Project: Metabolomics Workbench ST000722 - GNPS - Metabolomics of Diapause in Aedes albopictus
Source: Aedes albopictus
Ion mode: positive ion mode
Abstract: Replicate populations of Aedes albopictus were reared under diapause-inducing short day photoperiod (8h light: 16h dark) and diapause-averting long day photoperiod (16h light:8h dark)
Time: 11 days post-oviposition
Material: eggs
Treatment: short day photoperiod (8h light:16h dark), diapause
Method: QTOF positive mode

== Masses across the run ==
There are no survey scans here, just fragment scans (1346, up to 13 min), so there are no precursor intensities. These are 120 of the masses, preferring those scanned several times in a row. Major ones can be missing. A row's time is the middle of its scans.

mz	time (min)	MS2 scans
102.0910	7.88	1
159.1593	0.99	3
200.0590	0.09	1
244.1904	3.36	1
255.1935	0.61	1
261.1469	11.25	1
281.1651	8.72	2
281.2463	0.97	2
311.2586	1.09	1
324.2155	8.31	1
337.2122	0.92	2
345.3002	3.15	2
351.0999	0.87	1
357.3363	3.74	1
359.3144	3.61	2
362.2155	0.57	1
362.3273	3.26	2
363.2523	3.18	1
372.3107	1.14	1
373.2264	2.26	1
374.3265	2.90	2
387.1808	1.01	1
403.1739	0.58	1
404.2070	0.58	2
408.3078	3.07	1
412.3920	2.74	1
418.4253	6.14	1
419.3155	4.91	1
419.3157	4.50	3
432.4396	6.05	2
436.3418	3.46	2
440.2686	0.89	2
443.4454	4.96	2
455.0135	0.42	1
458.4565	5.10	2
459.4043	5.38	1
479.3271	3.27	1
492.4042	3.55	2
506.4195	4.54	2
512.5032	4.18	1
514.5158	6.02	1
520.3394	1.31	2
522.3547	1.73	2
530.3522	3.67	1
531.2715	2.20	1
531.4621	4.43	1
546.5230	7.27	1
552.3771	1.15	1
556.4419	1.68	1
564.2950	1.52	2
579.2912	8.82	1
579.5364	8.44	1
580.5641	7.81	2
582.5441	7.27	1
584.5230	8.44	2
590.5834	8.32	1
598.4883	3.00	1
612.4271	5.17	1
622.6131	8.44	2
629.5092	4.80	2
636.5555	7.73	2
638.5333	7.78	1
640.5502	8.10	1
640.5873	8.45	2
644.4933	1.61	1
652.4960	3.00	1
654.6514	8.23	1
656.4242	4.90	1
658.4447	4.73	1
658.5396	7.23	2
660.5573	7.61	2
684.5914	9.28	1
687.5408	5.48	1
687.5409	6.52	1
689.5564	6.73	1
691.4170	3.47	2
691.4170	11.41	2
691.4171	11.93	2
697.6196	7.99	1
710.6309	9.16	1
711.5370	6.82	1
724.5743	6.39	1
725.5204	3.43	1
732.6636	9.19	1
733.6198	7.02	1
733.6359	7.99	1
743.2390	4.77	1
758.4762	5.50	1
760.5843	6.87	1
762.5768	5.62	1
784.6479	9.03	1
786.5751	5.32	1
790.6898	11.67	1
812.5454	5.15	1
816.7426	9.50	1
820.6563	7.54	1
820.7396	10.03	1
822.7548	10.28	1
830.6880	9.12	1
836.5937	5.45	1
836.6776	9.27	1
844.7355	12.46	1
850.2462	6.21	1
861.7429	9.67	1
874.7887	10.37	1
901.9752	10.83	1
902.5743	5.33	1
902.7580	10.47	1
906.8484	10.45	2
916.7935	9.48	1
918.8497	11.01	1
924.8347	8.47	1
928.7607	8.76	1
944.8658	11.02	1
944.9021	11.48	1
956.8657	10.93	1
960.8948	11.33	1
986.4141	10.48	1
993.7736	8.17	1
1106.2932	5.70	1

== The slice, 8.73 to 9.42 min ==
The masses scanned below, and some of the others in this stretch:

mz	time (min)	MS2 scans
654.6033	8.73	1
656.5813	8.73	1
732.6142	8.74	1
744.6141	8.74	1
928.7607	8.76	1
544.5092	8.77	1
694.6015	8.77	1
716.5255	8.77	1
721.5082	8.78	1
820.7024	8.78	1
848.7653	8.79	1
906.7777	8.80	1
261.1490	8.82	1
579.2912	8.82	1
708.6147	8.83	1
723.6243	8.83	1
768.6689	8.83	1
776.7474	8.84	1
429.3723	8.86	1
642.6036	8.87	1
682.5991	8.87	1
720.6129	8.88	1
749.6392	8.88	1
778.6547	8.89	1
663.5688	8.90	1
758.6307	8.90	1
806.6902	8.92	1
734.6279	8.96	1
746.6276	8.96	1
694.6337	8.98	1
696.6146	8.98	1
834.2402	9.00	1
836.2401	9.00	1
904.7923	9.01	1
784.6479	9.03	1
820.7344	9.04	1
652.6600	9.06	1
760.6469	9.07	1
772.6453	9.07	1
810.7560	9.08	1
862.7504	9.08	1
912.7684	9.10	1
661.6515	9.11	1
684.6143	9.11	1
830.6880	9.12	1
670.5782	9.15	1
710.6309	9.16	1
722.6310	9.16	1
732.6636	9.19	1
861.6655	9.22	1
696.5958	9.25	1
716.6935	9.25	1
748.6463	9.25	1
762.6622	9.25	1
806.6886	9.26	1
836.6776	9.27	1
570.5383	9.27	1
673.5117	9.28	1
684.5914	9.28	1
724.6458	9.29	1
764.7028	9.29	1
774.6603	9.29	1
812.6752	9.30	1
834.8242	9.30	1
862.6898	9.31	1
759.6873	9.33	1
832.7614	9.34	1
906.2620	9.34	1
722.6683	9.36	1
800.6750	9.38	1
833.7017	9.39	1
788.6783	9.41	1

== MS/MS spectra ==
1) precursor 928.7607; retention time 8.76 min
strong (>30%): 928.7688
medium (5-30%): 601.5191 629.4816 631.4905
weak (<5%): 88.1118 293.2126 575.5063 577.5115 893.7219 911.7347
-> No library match. Formula: undetermined. Mass differences fit NH3 to 911.7347, H2O + NH3 to 893.7219. By mass alone: 88.1118 C5H14N+.

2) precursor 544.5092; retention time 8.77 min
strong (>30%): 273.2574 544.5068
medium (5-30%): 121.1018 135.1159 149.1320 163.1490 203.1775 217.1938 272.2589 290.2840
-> Best ion formula, uncertain: C36H66NO2+. A better scan would help confirm this. (p = 0.80).
Peak formulas, by exact mass: 544.5068 precursor; 290.2840 C20H36N+; 273.2574 C20H33+; 272.2589 C16H34NO2+; 217.1938 C16H25+; 149.1320 C11H17+; 135.1159 C10H15+; 121.1018 C9H13+

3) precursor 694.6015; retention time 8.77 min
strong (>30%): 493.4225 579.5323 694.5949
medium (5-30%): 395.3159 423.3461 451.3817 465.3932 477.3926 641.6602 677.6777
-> Best ion formula, uncertain: C42H80NO6+.
Peak formulas, by exact mass: 694.5949 precursor; 579.5323 C37H71O4+; 493.4225 C31H57O4+; 477.3926 C30H53O4+; 465.3932 C29H53O4+; 423.3461 C26H47O4+; 395.3159 C24H43O4+

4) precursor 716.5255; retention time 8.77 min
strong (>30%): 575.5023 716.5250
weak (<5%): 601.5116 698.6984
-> [M+H]+ of PE 34:2, C39H74NO8P (rule-based lipid annotation). Only the total of carbons and double bonds is known.
Peak formulas, by exact mass: 716.5250 precursor; 575.5023 C37H67O4+

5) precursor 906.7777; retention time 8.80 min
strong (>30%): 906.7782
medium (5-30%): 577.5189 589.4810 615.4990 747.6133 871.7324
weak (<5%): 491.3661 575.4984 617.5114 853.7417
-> Best ion formula, uncertain: C55H104NO8+.
Peak formulas, by exact mass: 906.7782 precursor; 871.7324 C55H99O7+ loss of H2O + NH3; 853.7417 C52H101O8+ loss of C3H3N; 747.6133 C46H83O7+; 617.5114 C39H69O5+; 589.4810 C37H65O5+; 577.5189 C37H69O4+; 575.4984 C37H67O4+; 491.3661 C37H47+

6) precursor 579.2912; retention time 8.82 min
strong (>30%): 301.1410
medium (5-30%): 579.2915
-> Best ion formula, uncertain: C32H44NaO8+. A better scan would help confirm this. (p = 0.83)

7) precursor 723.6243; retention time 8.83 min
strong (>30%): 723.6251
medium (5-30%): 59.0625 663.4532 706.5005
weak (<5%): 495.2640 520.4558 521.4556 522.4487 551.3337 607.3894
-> Best ion formula, uncertain: C43H83N2O6+. This ion alone may not settle the call.

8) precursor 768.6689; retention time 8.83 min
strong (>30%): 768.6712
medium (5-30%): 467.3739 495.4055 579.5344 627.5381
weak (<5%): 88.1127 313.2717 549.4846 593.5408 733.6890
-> Best ion formula, uncertain: C46H90NO7+. (p = 0.65).
Peak formulas, by exact mass: 768.6712 precursor; 579.5344 C37H71O4+; 549.4846 C35H65O4+; 495.4055 C30H55O5+; 467.3739 C28H51O5+; 313.2717 C19H37O3+

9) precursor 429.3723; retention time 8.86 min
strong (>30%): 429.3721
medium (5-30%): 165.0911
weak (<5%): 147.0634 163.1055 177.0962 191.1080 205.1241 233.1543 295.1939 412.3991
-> The ion is C29H49O2+. (p = 0.98).
Peak formulas, by exact mass: 429.3721 precursor; 233.1543 C15H21O2+; 165.0911 C10H13O2+

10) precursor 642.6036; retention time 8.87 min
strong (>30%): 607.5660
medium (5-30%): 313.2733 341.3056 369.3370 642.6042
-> Best ion formula, uncertain: C39H80NO5+.
Peak formulas, by exact mass: 642.6042 precursor; 607.5660 C39H75O4+ loss of H2O + NH3; 369.3370 C23H45O3+; 341.3056 C21H41O3+; 313.2733 C19H37O3+

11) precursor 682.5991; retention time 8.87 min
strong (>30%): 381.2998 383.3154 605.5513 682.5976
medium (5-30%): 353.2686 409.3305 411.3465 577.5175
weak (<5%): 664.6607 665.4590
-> Best ion formula, uncertain: C41H80NO6+.
Peak formulas, by exact mass: 682.5976 precursor; 605.5513 C39H73O4+ loss of C2H7NO2; 577.5175 C37H69O4+; 411.3465 C25H47O4+; 409.3305 C25H45O4+; 383.3154 C23H43O4+; 381.2998 C23H41O4+; 353.2686 C21H37O4+

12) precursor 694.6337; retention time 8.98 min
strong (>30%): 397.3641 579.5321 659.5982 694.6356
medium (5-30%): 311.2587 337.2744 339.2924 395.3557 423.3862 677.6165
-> DG 40:2, C43H80O5, [M+NH4]+; diacylglycerol by its class-specific fragments.
Peak formulas, by exact mass: 694.6356 precursor; 659.5982 C43H79O4+ loss of H2O + NH3; 579.5321 C37H71O4+; 397.3641 C25H49O3+; 337.2744 C21H37O3+; 311.2587 C19H35O3+

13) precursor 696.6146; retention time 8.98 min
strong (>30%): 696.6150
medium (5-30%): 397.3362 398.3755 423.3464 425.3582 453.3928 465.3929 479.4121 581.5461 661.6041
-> Best ion formula, uncertain: C42H82NO6+.

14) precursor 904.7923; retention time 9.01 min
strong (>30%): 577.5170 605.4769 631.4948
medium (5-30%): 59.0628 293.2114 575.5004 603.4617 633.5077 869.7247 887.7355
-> Best ion formula, uncertain: C56H106NO7+. (p = 0.57).
Peak formulas, by exact mass: 633.5077 C39H69O6+; 605.4769 C37H65O6+; 577.5170 C37H69O4+; 575.5004 C37H67O4+; 293.2114 C18H29O3+

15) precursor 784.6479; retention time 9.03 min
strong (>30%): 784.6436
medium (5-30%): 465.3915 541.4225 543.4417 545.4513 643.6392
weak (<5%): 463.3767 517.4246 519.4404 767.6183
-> [M+NH4]+ of TG 46:6, C49H82O6 (rule-based lipid annotation).
Peak formulas, by exact mass: 784.6436 precursor; 767.6183 C49H83O6+ loss of NH3; 643.6392 C44H83O2+; 543.4417 C35H59O4+; 541.4225 C35H57O4+; 519.4404 C33H59O4+; 517.4246 C33H57O4+; 465.3915 C29H53O4+; 463.3767 C29H51O4+

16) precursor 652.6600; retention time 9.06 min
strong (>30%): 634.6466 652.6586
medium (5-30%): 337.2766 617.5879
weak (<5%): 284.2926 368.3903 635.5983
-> C42H85NO3, [M+H]+: Cer 42:0;O2 or an isomer (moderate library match). Sum composition; the individual chains are not resolved. Belongs to ceramide.
Peak formulas, by exact mass: 652.6586 precursor; 634.6466 C42H84NO2+ loss of H2O; 368.3903 C24H50NO+; 284.2926 C18H38NO+

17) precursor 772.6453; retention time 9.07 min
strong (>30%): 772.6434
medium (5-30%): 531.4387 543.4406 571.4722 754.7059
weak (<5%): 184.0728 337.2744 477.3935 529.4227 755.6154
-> [M+NH4]+ of TG 45:5, C48H82O6 (rule-based lipid annotation).
Peak formulas, by exact mass: 772.6434 precursor; 755.6154 C48H83O6+ loss of NH3; 571.4722 C37H63O4+; 543.4406 C35H59O4+; 531.4387 C34H59O4+; 529.4227 C34H57O4+; 477.3935 C30H53O4+; 337.2744 C21H37O3+

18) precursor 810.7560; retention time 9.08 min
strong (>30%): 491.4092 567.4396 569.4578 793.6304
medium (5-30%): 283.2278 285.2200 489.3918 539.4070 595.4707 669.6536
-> Best ion formula, uncertain: C50H100NO6+.

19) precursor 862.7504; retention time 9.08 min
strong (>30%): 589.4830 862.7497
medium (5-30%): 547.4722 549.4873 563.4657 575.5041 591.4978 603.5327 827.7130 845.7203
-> The ion is C53H100NO7+. (p = 1.00). Likely class: Glycerolipids.
Peak formulas, by exact mass: 862.7497 precursor; 845.7203 C53H97O7+ loss of NH3; 827.7130 C53H95O6+ loss of H2O + NH3; 603.5327 C39H71O4+; 591.4978 C37H67O5+; 589.4830 C37H65O5+; 575.5041 C37H67O4+; 563.4657 C35H63O5+; 549.4873 C35H65O4+; 547.4722 C35H63O4+

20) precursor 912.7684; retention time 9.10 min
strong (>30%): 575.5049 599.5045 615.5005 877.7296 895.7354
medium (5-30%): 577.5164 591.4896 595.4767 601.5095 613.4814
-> The ion is C57H102NO7+. (p = 0.98). Likely class: Glycerolipids.
Peak formulas, by exact mass: 895.7354 C57H99O7+ loss of NH3; 877.7296 C57H97O6+ loss of H2O + NH3; 615.5005 C39H67O5+; 613.4814 C39H65O5+; 599.5045 C39H67O4+; 595.4767 C35H65NO6+•; 577.5164 C37H69O4+

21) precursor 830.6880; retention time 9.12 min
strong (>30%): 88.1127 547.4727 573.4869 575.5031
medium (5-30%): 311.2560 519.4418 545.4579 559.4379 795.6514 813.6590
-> Best ion formula, uncertain: C51H92NO7+. This ion alone may not settle the call. (p = 0.51).
Peak formulas, by exact mass: 813.6590 C51H89O7+ loss of NH3; 795.6514 C51H87O6+ loss of H2O + NH3; 575.5031 C37H67O4+; 573.4869 C37H65O4+; 559.4379 C35H59O5+; 547.4727 C35H63O4+; 545.4579 C35H61O4+; 519.4418 C33H59O4+; 311.2560 C19H35O3+; 88.1127 C5H14N+

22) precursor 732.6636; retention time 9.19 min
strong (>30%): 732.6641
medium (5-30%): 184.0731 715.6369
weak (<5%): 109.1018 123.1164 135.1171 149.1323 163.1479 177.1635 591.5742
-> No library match. Formula: undetermined. Mass differences fit NH3 to 715.6369. By mass alone: 163.1479 C12H19+, 149.1323 C11H17+, 135.1171 C10H15+, 123.1164 C9H15+, 109.1018 C8H13+.

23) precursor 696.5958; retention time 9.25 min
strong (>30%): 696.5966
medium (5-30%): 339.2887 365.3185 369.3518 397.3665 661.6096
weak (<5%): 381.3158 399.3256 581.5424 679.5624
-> Ion C45H78NO4+, likely [M+NH4]+ of C45H74O4; structure open. A better scan would help confirm this. (p = 0.76).
Peak formulas, by exact mass: 696.5966 precursor; 679.5624 C45H75O4+ loss of NH3; 399.3256 C27H43O2+; 397.3665 C25H49O3+; 381.3158 C27H41O+; 369.3518 C27H45+; 365.3185 C27H41+; 339.2887 C21H39O3+

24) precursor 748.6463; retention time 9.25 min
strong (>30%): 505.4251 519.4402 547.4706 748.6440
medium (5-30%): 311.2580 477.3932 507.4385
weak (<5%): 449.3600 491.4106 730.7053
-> Lipid: TG 43:3 (C46H82O6, [M+NH4]+).
Peak formulas, by exact mass: 748.6440 precursor; 547.4706 C35H63O4+; 519.4402 C33H59O4+; 507.4385 C32H59O4+; 505.4251 C32H57O4+; 491.4106 C31H55O4+; 477.3932 C30H53O4+; 449.3600 C28H49O4+; 311.2580 C19H35O3+

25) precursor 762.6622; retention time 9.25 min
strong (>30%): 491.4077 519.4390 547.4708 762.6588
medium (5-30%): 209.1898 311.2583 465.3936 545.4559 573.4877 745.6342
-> Level 3: TG 44:3 | C47H84O6 | [M+NH4]+.
Peak formulas, by exact mass: 762.6588 precursor; 745.6342 C47H85O6+ loss of NH3; 573.4877 C37H65O4+; 547.4708 C35H63O4+; 545.4559 C35H61O4+; 519.4390 C33H59O4+; 491.4077 C31H55O4+; 465.3936 C29H53O4+; 311.2583 C19H35O3+; 209.1898 C14H25O+

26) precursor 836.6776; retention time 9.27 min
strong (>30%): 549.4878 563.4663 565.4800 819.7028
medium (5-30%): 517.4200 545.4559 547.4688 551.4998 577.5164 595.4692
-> Best ion formula, uncertain: C53H90NO6+.
Peak formulas, by exact mass: 595.4692 C39H63O4+; 577.5164 C37H69O4+; 565.4800 C35H65O5+; 563.4663 C35H63O5+; 551.4998 C35H67O4+; 549.4878 C35H65O4+; 547.4688 C35H63O4+; 545.4559 C35H61O4+

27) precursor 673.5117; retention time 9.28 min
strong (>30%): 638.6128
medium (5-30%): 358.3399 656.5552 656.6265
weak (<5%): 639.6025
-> Reads as inorganic or metal-containing ion. A better scan would help confirm this. (p = 0.78)

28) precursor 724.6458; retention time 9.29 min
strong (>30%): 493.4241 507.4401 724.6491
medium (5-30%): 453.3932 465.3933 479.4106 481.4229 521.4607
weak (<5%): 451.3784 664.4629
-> Level 3: TG 41:1 | C44H82O6 | [M+NH4]+. Only the total of carbons and double bonds is known.
Peak formulas, by exact mass: 724.6491 precursor; 507.4401 C32H59O4+; 493.4241 C31H57O4+; 481.4229 C30H57O4+; 479.4106 C30H55O4+; 465.3933 C29H53O4+; 453.3932 C28H53O4+; 451.3784 C28H51O4+

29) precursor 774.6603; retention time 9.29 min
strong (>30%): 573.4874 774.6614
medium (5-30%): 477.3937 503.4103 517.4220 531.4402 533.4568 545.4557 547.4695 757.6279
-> [M+NH4]+ of TG 45:4, C48H84O6 (rule-based lipid annotation).
Peak formulas, by exact mass: 774.6614 precursor; 757.6279 C48H85O6+ loss of NH3; 573.4874 C37H65O4+; 547.4695 C35H63O4+; 545.4557 C35H61O4+; 533.4568 C34H61O4+; 531.4402 C34H59O4+; 517.4220 C33H57O4+; 503.4103 C32H55O4+; 477.3937 C30H53O4+

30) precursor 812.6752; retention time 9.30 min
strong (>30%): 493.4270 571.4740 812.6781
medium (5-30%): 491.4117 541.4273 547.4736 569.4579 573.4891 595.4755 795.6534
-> The ion is C51H90NO6+. (p = 1.00). Likely class: Glycerolipids.
Peak formulas, by exact mass: 812.6781 precursor; 795.6534 C51H87O6+ loss of NH3; 595.4755 C35H65NO6+•; 573.4891 C37H65O4+; 571.4740 C37H63O4+; 569.4579 C37H61O4+; 541.4273 C35H57O4+

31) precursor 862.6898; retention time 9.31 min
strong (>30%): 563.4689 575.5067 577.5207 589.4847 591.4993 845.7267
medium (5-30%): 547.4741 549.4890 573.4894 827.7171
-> The ion is C55H92NO6+. (p = 0.94). Likely class: Glycerolipids.
Peak formulas, by exact mass: 591.4993 C37H67O5+

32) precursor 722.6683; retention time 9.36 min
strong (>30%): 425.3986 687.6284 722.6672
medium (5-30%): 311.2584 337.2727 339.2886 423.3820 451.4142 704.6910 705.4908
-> Level 3: DG 42:2 | C45H84O5 | [M+NH4]+. Sum composition; the individual chains are not resolved.
Peak formulas, by exact mass: 722.6672 precursor; 687.6284 C45H83O4+ loss of H2O + NH3; 451.4142 C29H55O3+; 425.3986 C27H53O3+; 423.3820 C27H51O3+; 339.2886 C21H39O3+; 337.2727 C21H37O3+; 311.2584 C19H35O3+

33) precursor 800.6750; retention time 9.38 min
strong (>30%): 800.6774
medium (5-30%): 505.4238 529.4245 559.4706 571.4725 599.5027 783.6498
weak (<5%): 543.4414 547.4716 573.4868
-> Lipid: TG 47:5 (C50H86O6, [M+NH4]+).
Peak formulas, by exact mass: 800.6774 precursor; 783.6498 C50H87O6+ loss of NH3; 599.5027 C39H67O4+; 573.4868 C37H65O4+; 571.4725 C37H63O4+; 559.4706 C36H63O4+; 547.4716 C35H63O4+; 543.4414 C35H59O4+; 529.4245 C34H57O4+; 505.4238 C32H57O4+

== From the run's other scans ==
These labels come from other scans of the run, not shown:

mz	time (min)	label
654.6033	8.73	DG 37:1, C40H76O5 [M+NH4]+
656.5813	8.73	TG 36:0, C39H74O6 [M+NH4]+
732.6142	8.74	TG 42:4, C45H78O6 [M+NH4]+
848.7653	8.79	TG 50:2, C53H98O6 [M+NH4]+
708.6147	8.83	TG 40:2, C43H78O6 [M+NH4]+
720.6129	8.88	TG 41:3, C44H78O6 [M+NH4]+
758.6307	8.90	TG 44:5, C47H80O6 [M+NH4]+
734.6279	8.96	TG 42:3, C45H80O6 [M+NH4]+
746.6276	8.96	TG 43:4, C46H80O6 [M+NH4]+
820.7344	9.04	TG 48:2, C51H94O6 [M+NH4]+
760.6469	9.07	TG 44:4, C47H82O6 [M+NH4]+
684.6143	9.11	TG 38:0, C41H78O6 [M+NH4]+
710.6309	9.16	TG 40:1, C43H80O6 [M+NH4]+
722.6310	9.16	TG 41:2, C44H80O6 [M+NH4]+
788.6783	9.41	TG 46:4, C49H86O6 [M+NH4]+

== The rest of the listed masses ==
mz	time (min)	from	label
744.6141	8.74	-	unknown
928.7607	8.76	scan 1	unknown
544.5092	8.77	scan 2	tentatively C36H66NO2+
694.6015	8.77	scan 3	tentatively C42H80NO6+
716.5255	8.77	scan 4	PE 34:2, C39H74NO8P [M+H]+
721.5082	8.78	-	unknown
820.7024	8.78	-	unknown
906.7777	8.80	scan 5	tentatively C55H104NO8+
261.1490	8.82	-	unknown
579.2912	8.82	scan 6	tentatively C32H44NaO8+
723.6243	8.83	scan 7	tentatively C43H83N2O6+
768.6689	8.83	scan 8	tentatively C46H90NO7+
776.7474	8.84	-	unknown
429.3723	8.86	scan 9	C29H49O2+
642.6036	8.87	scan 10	tentatively C39H80NO5+
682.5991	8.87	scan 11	tentatively C41H80NO6+
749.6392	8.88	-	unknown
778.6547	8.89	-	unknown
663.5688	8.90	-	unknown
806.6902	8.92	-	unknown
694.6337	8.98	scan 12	DG 40:2, C43H80O5 [M+NH4]+
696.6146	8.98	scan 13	tentatively C42H82NO6+
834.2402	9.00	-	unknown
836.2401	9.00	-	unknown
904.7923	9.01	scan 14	tentatively C56H106NO7+
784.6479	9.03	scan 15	TG 46:6, C49H82O6 [M+NH4]+
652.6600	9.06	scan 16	tentatively Cer 42:0;O2 or an isomer, C42H85NO3 [M+H]+
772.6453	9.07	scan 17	TG 45:5, C48H82O6 [M+NH4]+
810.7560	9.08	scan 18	tentatively C50H100NO6+
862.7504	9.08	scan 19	C53H100NO7+
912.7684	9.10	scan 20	C57H102NO7+
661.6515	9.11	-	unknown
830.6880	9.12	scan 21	tentatively C51H92NO7+
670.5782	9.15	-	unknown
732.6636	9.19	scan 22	unknown
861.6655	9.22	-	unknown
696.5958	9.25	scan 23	probably C45H74O4 [M+NH4]+
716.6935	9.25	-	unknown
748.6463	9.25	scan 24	TG 43:3, C46H82O6 [M+NH4]+
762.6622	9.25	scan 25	TG 44:3, C47H84O6 [M+NH4]+
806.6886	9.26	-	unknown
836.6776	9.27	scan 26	tentatively C53H90NO6+
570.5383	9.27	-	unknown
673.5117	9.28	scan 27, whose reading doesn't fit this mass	unknown
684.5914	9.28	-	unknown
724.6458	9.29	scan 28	TG 41:1, C44H82O6 [M+NH4]+
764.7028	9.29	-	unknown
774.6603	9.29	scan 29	TG 45:4, C48H84O6 [M+NH4]+
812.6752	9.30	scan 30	C51H90NO6+
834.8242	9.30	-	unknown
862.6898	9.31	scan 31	C55H92NO6+
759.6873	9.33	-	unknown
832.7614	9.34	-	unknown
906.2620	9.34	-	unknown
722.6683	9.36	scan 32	DG 42:2, C45H84O5 [M+NH4]+
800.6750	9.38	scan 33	TG 47:5, C50H86O6 [M+NH4]+
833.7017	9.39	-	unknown